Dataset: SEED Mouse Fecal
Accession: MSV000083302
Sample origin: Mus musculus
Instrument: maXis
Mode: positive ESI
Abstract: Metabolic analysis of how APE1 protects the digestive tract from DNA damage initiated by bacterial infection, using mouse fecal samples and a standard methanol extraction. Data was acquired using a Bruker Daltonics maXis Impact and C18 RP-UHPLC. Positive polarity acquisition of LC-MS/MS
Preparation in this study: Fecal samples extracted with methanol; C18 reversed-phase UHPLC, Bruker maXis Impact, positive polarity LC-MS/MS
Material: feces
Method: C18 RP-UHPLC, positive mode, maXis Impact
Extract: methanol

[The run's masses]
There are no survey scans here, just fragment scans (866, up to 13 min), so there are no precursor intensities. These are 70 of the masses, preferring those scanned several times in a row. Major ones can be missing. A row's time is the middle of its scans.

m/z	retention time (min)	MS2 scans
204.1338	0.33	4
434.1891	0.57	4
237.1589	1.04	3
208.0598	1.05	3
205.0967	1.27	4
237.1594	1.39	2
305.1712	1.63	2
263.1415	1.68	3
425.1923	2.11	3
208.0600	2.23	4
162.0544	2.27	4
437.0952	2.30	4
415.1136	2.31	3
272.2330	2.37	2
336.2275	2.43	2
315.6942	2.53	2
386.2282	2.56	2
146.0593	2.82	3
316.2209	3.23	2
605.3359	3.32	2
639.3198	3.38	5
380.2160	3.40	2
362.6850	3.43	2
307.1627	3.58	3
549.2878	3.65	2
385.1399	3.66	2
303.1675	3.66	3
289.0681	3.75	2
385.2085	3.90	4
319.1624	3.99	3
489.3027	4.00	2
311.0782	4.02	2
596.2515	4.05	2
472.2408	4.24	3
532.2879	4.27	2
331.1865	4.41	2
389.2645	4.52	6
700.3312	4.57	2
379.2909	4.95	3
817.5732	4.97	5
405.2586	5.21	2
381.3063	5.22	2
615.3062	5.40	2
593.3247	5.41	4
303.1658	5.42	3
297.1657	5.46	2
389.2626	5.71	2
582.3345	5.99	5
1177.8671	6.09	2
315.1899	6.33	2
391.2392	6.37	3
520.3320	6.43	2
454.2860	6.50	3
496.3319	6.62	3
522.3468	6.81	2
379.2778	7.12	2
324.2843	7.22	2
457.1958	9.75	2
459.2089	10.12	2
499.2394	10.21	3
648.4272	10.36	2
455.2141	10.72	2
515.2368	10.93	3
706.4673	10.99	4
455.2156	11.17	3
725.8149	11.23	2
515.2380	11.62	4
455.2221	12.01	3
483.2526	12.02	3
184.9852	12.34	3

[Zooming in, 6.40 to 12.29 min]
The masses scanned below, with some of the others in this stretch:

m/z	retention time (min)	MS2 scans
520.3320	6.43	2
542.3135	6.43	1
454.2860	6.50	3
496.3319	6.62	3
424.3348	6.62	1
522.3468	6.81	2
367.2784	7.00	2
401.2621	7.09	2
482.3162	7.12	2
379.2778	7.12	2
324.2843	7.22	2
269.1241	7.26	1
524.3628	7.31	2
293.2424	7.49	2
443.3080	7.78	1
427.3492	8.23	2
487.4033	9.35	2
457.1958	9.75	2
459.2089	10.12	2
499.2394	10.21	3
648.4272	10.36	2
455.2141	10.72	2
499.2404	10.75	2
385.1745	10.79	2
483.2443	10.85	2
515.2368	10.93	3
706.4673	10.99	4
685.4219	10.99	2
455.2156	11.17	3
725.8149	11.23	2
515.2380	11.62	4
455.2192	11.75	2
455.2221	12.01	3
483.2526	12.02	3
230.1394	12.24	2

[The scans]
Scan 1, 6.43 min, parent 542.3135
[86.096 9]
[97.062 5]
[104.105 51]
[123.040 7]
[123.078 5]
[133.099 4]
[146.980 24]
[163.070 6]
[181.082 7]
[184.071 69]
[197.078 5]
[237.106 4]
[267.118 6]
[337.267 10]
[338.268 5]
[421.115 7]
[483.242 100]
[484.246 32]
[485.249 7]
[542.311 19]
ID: Probably LPC 18:2, C26H50NO7P, as [M+Na]+. Estimated probability 0.77.
Peak assignments: 86.096 C5H12N+; 97.062 C4H10NaO+; 104.105 C5H14NO+; 123.040 C5H8NaO2+; 123.078 C6H12NaO+; 146.980 C2H5NaO4P+; 181.082 C8H14NaO3+; 237.106 C11H18NaO4+; 483.242 C23H41NaO7P+ (loss of C3H9N)

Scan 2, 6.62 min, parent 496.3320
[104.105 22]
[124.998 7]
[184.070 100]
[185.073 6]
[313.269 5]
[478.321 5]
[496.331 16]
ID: Composition C24H51NO7P+; not identified further. Estimated probability 0.99. Class: Glycerophospholipids.
Peak assignments: 104.105 C5H14NO+; 124.998 C2H6O4P+; 313.269 C19H37O3+; 478.321 C24H49NO6P+ (loss of H2O)

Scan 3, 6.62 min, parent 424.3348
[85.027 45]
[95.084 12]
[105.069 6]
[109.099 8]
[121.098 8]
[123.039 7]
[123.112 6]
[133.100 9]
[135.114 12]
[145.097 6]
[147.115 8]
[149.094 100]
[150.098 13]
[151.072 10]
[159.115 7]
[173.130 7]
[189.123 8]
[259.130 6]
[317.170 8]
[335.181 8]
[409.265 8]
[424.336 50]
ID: Probably CAR 18:2, C25H46NO4, as [M]+. A better scan would help confirm this. Estimated probability 0.72.
Peak assignments: 85.027 C4H5O2+; 95.084 C7H11+; 105.069 C8H9+; 133.100 C10H13+; 147.115 C11H15+; 149.094 C10H13O+; 159.115 C12H15+; 173.130 C13H17+; 424.336 C25H46NO4+ precursor

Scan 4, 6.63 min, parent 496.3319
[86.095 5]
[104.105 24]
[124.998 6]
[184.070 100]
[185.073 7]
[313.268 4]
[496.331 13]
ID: Composition C24H51NO7P+; not identified further. Estimated probability 0.99. Class: Glycerophospholipids.
Peak assignments: 86.095 C5H12N+; 104.105 C5H14NO+; 124.998 C2H6O4P+; 313.268 C19H37O3+

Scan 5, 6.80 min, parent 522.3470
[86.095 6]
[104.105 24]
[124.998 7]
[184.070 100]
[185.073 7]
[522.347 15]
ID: Composition C26H53NO7P+; not identified further. Estimated probability 1.00. Class: Glycerophospholipids.
Peak assignments: 86.095 C5H12N+; 104.105 C5H14NO+; 124.998 C2H6O4P+; 522.347 C26H53NO7P+ precursor

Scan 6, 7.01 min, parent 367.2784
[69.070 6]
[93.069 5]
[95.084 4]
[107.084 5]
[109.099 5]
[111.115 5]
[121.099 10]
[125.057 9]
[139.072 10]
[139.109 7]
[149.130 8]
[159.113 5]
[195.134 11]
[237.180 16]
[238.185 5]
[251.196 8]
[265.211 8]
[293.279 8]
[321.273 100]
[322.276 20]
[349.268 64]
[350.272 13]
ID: Ion C22H39O4+, likely [M+H]+ of C22H38O4; structure open. Estimated probability 0.94.
Peak assignments: 69.070 C5H9+; 93.069 C7H9+; 95.084 C7H11+; 107.084 C8H11+; 111.115 C8H15+; 121.099 C9H13+; 139.109 C9H15O+; 149.130 C11H17+; 293.279 C20H37O+ (loss of C2H2O3); 321.273 C21H37O2+ (loss of CH2O2); 349.268 C22H37O3+ (loss of H2O)

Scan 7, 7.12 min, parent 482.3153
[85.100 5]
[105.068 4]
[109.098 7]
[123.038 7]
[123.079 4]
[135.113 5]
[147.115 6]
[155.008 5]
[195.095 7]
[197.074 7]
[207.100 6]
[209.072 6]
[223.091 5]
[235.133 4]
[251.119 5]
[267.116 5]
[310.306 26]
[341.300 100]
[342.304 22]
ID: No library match. No confident formula. Mass differences fit C2H8NO4P to 341.300. Low-mass fragments fit 85.100 C6H13+.

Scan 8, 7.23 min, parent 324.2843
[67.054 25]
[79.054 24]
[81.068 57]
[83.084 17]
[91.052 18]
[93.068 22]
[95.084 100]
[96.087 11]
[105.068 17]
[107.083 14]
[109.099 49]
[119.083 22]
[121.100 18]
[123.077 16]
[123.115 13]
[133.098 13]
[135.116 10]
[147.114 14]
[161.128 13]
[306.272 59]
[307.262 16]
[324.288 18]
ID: Composition C20H38NO2+; not identified further. Estimated probability 1.00.
Peak assignments: 67.054 C5H7+; 79.054 C6H7+; 81.068 C6H9+; 83.084 C6H11+; 93.068 C7H9+; 95.084 C7H11+; 105.068 C8H9+; 107.083 C8H11+; 109.099 C8H13+; 119.083 C9H11+; 121.100 C9H13+; 123.115 C9H15+; 135.116 C10H15+; 147.114 C11H15+; 307.262 C20H35O2+ (loss of NH3); 324.288 C20H38NO2+ precursor

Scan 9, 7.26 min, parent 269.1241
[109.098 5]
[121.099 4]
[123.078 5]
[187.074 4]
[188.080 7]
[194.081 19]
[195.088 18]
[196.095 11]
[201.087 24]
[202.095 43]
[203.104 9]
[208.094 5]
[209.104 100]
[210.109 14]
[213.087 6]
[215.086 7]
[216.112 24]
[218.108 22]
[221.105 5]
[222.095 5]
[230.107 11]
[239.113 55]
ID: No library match. No confident formula. Mass differences fit CH2O to 239.113, C2H4O2 to 209.104.

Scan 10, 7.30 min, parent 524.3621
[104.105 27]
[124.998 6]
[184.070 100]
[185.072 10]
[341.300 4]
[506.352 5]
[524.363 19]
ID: Composition C26H55NO7P+; not identified further. Estimated probability 0.98. Class: Glycerophospholipids. A better scan would help confirm this.
Peak assignments: 104.105 C5H14NO+; 124.998 C2H6O4P+; 341.300 C21H41O3+; 524.363 C26H55NO7P+ precursor

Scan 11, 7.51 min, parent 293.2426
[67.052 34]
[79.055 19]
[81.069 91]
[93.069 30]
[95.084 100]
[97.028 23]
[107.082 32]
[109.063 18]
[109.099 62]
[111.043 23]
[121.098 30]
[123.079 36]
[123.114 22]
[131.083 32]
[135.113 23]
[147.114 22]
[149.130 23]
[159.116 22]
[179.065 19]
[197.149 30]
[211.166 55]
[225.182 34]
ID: Composition C19H33O2+; not identified further. Estimated probability 1.00.
Peak assignments: 67.052 C5H7+; 79.055 C6H7+; 81.069 C6H9+; 93.069 C7H9+; 95.084 C7H11+; 97.028 C5H5O2+; 109.063 C7H9O+; 109.099 C8H13+; 111.043 C6H7O2+; 123.079 C8H11O+; 131.083 C10H11+; 149.130 C11H17+; 159.116 C12H15+; 211.166 C13H23O2+ (loss of C6H10); 225.182 C14H25O2+ (loss of C5H8)

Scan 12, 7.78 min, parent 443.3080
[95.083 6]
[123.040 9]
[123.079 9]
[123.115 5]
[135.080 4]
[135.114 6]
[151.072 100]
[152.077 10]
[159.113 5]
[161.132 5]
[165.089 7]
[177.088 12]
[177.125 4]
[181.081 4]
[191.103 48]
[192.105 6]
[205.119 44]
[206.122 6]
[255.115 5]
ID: Tentative composition C28H43O4+. A better scan would help confirm this. Some main peaks are unassigned, so the spectrum may be mixed.

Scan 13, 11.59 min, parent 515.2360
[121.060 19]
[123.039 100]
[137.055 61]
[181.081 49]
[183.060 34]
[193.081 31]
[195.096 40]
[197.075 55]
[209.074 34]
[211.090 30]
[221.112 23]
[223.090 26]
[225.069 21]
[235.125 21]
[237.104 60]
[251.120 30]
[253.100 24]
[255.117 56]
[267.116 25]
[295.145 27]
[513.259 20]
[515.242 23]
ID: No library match. No confident formula.

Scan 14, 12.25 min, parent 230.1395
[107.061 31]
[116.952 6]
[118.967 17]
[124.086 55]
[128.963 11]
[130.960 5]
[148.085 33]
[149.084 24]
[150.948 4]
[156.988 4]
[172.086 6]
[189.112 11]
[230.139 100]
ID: Composition C12H16N5+; not identified further. Estimated probability 1.00. Class: Diazines.
Peak assignments: 107.061 C6H7N2+; 124.086 C6H10N3+; 148.085 C8H10N3+ (loss of C4H6N2); 172.086 C10H10N3+ (loss of C2H6N2); 189.112 C10H13N4+ (loss of C2H3N); 230.139 C12H16N5+ precursor

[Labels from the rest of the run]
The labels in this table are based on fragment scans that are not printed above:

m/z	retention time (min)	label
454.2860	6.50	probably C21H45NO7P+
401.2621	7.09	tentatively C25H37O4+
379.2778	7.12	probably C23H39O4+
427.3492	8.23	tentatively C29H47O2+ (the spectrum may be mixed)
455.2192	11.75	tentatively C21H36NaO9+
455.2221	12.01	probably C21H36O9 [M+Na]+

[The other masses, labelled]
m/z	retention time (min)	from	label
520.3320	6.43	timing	probably [M+H]+ of the molecule that gives 542.3135 (likely LPC 18:2)
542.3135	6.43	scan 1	likely LPC 18:2, C26H50NO7P [M+Na]+
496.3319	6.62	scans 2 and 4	C24H51NO7P+
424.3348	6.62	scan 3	likely CAR 18:2, C25H46NO4 [M]+
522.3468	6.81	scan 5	C26H53NO7P+
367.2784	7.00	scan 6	probably C22H38O4 [M+H]+
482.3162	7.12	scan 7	unassigned
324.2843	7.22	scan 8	C20H38NO2+
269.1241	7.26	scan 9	unassigned
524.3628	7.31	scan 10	probably C26H55NO7P+
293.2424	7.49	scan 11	C19H33O2+
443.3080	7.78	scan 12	tentatively C28H43O4+ (the spectrum may be mixed)
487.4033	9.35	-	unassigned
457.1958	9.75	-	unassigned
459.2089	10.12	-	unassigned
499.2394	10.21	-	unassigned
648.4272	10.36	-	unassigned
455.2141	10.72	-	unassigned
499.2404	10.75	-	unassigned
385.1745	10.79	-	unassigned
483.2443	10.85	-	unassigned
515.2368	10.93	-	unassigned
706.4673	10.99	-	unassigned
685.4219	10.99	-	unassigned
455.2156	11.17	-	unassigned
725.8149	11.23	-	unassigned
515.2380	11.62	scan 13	unassigned
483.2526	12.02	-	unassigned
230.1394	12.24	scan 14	C12H16N5+

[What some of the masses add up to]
- At 6.43 min, 2 masses probably come from one molecule, likely LPC 18:2 (C26H50NO7P): 542.3135 [M+Na]+ and 520.3320 [M+H]+.